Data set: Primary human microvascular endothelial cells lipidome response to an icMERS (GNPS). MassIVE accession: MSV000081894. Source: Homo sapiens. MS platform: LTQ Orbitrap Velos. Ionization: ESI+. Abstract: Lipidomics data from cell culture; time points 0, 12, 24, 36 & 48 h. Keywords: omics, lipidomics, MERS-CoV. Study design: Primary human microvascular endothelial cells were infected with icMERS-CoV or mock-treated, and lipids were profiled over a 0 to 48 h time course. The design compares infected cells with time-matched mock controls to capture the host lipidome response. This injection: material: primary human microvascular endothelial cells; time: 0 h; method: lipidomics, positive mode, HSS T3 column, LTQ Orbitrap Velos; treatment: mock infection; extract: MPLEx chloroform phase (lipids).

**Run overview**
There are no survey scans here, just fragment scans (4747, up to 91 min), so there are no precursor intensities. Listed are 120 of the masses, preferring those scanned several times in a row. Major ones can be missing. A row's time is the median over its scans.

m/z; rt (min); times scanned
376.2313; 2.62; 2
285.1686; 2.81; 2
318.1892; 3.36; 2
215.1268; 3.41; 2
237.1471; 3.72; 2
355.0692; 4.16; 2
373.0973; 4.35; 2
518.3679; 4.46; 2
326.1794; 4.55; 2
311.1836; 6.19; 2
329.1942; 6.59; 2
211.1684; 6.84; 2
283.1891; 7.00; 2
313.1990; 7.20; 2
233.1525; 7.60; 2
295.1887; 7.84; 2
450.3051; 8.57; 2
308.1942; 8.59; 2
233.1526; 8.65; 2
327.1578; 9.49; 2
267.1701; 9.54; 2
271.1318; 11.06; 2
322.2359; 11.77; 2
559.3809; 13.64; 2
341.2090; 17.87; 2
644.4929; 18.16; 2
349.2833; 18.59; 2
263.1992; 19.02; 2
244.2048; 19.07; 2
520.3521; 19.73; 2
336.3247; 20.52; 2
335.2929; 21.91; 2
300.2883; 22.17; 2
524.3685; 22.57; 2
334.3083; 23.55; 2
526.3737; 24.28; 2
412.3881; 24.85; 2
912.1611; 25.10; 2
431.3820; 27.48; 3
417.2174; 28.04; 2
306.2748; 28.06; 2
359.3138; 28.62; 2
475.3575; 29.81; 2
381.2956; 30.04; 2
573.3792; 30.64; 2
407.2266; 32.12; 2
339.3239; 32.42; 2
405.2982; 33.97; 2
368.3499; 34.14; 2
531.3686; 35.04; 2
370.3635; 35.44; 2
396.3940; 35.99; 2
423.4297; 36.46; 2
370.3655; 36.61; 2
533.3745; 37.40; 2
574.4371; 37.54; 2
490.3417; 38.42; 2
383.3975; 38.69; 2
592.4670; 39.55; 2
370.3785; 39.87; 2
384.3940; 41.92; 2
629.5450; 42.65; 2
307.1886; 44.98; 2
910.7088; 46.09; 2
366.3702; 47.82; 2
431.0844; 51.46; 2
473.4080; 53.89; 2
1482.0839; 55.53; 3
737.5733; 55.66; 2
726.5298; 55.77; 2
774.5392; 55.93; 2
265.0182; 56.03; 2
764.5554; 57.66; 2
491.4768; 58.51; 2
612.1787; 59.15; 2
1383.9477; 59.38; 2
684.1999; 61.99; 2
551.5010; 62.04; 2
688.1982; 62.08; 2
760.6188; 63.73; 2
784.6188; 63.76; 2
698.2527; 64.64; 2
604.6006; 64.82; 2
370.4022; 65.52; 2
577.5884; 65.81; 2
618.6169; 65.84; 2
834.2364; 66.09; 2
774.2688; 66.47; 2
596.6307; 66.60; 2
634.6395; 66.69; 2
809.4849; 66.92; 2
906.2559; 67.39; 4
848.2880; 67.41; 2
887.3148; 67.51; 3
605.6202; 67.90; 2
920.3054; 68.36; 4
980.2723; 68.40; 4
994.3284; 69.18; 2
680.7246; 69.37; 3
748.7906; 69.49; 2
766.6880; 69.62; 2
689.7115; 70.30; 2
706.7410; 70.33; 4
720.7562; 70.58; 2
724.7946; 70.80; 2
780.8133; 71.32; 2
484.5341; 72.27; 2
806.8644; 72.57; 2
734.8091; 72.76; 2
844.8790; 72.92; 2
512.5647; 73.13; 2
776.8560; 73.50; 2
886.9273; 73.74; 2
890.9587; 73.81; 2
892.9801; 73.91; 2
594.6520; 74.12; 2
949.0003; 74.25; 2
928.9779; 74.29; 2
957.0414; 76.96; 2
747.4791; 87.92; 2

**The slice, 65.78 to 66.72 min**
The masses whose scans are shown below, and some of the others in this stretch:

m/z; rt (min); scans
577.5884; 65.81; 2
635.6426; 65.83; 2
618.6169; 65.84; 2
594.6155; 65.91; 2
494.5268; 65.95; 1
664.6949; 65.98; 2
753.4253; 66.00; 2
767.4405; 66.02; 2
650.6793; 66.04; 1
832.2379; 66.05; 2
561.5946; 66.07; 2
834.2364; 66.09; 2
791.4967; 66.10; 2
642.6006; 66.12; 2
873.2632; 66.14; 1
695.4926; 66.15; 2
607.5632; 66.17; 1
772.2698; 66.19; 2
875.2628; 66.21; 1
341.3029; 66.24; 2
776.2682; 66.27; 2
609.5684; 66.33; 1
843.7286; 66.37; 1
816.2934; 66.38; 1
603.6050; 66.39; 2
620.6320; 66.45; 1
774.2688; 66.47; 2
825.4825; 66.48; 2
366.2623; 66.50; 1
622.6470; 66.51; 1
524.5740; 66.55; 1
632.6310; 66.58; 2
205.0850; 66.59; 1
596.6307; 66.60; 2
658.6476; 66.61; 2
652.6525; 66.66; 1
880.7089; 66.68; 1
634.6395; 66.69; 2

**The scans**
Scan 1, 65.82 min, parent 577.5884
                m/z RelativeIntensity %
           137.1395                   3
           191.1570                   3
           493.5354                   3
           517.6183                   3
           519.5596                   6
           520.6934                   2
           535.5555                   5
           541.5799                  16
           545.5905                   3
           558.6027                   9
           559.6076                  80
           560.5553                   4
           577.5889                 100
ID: Best ion formula, uncertain: C39H77O2+. This scan alone may not settle the call.

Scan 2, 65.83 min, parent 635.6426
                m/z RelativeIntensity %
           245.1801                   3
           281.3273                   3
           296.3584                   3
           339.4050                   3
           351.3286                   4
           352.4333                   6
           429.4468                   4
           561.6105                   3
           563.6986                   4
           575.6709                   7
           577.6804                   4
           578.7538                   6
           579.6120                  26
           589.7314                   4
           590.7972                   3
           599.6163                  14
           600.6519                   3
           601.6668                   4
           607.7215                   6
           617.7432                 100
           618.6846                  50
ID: Reads as inorganic or metal-containing ion. (p = 0.65)

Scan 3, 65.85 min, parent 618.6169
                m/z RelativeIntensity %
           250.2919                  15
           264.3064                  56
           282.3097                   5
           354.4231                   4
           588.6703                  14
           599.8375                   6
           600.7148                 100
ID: Best ion formula, uncertain: C41H80NO2+. This scan alone may not settle the call. Much of the strong signal is not assigned to this ion.

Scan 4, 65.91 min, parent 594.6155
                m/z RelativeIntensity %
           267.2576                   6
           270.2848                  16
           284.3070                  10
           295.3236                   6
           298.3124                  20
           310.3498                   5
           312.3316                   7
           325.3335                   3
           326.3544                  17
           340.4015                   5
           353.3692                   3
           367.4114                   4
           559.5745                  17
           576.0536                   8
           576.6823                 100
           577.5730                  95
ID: The ion is C39H80NO2+. This scan alone may not settle the call.

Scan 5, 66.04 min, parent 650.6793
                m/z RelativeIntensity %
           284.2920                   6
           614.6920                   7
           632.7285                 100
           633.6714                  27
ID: Reads as inorganic or metal-containing ion. (p = 0.65)

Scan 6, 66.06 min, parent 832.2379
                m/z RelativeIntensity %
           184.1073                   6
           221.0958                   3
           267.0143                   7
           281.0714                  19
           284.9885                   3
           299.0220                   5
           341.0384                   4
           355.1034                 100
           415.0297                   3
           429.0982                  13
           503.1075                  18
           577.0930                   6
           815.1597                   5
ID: Reads as siloxane background ion. This scan alone may not settle the call. (p = 0.93)

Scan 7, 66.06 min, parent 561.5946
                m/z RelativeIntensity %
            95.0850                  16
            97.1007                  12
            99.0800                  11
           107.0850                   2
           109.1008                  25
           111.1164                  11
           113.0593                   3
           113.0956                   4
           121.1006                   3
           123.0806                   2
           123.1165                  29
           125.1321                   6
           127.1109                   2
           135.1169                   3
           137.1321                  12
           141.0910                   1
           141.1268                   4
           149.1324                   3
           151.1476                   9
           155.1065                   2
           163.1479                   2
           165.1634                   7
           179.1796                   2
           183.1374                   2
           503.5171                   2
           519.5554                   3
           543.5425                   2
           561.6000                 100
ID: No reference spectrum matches. Tentative formulas, best first: C39H77O+, score 0.74. The first would be C39H76O as [M+H]+. Under C39H77O+: fragment formulas: 503.5171 C35H67O+, 179.1796 C13H23+, 165.1634 C12H21+, 163.1479 C12H19+, 151.1476 C11H19+, 149.1324 C11H17+, 141.1268 C9H17O+, 137.1321 C10H17+, 135.1169 C10H15+, 127.1109 C8H15O+, 125.1321 C9H17+, 123.1165 C9H15+, 121.1006 C9H13+, 113.0956 C7H13O+, 111.1164 C8H15+, 109.1008 C8H13+, 107.0850 C8H11+, 99.0800 C6H11O+, 97.1007 C7H13+, 95.0850 C7H11+.

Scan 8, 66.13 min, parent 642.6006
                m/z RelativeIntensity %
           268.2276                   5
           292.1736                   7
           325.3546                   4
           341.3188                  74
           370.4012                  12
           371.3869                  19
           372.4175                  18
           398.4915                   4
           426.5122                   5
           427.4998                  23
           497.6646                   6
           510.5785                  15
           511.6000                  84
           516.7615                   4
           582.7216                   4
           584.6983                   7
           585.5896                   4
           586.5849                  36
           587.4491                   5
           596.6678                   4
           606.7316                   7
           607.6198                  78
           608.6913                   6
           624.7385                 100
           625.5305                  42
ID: Best ion formula, uncertain: C39H80NO5+.

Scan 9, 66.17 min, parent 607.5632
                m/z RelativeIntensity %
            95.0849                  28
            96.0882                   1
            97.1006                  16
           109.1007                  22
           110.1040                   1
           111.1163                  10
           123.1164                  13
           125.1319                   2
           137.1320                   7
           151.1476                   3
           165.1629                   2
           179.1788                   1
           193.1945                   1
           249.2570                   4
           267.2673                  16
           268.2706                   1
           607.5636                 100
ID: The ion is C39H75O4+. (p = 1.00). Class: Glycerolipids.
Annotated peaks:
607.5636: C39H75O4+ (precursor)
267.2673: C18H35O+
249.2570: C18H33+
165.1629: C12H21+
151.1476: C11H19+
137.1320: C10H17+
125.1319: C9H17+
123.1164: C9H15+
111.1163: C8H15+
109.1007: C8H13+
97.1006: C7H13+
95.0849: C7H11+

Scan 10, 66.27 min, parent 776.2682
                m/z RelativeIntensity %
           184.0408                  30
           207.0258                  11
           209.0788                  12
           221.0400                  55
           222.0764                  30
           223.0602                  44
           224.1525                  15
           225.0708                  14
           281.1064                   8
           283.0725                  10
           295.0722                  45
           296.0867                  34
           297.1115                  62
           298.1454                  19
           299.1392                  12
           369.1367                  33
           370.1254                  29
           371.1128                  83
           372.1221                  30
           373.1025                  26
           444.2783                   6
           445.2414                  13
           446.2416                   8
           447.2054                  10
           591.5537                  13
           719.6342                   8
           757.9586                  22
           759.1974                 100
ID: Reads as siloxane background ion. This scan alone may not settle the call. (p = 0.93)

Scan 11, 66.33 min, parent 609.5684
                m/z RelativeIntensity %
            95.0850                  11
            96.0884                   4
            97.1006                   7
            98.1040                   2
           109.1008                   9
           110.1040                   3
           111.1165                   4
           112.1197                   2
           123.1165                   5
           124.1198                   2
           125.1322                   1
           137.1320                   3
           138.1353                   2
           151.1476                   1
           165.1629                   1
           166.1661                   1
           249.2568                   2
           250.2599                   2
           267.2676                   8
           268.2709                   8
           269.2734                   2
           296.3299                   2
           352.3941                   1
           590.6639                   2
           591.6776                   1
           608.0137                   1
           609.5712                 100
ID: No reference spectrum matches. No formula scored well. Small ions: 165.1629 C12H21+, 151.1476 C11H19+, 137.1320 C10H17+, 125.1322 C9H17+, 123.1165 C9H15+, 111.1165 C8H15+, 109.1008 C8H13+, 97.1006 C7H13+, 95.0850 C7H11+.

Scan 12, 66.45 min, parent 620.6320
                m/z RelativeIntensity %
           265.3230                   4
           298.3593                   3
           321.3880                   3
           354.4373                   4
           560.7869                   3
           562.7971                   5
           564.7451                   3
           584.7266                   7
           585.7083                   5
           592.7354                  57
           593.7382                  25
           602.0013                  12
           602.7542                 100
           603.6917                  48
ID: Reads as inorganic or metal-containing ion. (p = 0.65)

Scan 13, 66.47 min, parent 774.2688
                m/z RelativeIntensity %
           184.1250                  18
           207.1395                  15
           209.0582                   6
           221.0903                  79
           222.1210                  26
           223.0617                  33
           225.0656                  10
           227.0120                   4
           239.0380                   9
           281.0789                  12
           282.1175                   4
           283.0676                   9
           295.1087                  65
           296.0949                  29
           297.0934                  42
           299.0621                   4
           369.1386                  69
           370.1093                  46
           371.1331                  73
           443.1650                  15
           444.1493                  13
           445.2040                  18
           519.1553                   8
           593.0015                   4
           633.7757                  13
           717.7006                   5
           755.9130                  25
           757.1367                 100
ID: Reads as siloxane background ion. This scan alone may not settle the call. (p = 0.93)

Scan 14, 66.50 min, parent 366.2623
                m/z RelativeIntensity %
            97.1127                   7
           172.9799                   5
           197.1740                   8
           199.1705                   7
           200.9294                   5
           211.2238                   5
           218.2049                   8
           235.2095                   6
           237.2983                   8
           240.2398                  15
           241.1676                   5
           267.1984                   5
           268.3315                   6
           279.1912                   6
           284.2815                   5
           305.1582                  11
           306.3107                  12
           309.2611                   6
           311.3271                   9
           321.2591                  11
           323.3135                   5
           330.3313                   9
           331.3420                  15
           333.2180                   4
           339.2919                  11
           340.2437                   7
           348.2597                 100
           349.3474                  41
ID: Best ion formula, uncertain: C21H36NO4+.

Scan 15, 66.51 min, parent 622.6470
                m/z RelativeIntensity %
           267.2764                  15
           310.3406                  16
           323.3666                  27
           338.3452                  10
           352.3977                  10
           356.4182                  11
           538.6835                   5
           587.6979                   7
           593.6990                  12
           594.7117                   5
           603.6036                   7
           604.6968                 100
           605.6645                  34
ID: Best ion formula, uncertain: C41H84NO2+. This scan alone may not settle the call.

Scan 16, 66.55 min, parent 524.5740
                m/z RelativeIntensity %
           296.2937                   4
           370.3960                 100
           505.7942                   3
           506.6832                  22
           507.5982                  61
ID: Best ion formula, uncertain: C35H74NO+. This scan alone may not settle the call.

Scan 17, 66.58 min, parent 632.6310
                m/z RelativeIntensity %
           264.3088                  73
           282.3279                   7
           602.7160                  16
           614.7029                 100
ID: Reads as inorganic or metal-containing ion. (p = 0.80)

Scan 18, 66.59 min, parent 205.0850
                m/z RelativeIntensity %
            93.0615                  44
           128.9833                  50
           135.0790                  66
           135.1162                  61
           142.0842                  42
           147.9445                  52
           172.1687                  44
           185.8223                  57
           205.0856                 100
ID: Best ion formula, uncertain: C12H13O3+. This scan alone may not settle the call.

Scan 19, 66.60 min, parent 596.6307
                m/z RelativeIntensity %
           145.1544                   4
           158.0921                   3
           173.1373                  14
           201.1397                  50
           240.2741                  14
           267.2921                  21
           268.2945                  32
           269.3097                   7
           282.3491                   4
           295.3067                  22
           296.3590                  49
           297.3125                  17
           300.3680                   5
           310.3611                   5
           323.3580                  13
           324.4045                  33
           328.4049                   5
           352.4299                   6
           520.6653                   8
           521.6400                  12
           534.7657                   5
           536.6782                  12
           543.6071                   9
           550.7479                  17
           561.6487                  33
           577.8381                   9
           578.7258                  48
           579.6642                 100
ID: Best ion formula, uncertain: C39H82NO2+. This scan alone may not settle the call.

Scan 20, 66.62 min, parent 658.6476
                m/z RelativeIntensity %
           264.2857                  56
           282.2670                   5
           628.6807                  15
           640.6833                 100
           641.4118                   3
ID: The ion is C44H84NO2+. This scan alone may not settle the call. Much of the strong signal is not assigned to this ion.

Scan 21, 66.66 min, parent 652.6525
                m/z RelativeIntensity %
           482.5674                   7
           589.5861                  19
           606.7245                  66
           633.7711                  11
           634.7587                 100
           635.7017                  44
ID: Reads as inorganic or metal-containing ion. (p = 0.65)

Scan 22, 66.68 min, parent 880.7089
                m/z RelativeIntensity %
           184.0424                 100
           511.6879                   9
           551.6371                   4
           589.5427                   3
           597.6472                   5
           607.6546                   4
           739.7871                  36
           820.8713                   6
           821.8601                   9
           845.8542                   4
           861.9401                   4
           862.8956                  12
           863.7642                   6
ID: Best ion formula, uncertain: C52H99NO7P+. This scan alone may not settle the call. (p = 0.71)

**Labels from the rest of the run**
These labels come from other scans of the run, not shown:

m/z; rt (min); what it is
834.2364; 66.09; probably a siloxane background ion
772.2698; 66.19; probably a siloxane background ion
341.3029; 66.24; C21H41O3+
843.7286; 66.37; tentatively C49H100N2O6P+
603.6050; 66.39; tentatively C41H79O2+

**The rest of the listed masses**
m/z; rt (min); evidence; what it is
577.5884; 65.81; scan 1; tentatively C39H77O2+
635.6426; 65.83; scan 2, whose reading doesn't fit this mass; unassigned
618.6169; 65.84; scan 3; tentatively C41H80NO2+ (the spectrum may be mixed)
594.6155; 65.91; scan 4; probably C39H80NO2+
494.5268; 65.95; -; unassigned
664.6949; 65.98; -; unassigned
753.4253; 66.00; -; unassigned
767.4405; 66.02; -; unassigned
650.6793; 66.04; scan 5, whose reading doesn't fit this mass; unassigned
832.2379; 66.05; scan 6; probably a siloxane background ion
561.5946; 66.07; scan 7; unassigned
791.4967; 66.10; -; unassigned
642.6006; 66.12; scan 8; tentatively C39H80NO5+
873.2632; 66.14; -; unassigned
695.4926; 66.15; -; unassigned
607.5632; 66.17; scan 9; C39H75O4+
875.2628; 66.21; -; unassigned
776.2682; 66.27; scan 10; probably a siloxane background ion
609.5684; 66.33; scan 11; unassigned
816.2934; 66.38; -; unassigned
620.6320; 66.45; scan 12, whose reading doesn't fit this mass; unassigned
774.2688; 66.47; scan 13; probably a siloxane background ion
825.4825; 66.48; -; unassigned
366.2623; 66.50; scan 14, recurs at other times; tentatively C21H36NO4+ (perhaps background, or a peak's tail)
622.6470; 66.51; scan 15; tentatively C41H84NO2+
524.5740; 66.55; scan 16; tentatively C35H74NO+
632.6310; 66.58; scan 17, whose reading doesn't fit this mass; unassigned
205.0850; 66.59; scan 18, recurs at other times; tentatively C12H13O3+ (perhaps background, or a peak's tail)
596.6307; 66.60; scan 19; tentatively C39H82NO2+
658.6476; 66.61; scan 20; probably C44H84NO2+ (the spectrum may be mixed)
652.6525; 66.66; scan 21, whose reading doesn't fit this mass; unassigned
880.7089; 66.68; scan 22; tentatively C52H99NO7P+
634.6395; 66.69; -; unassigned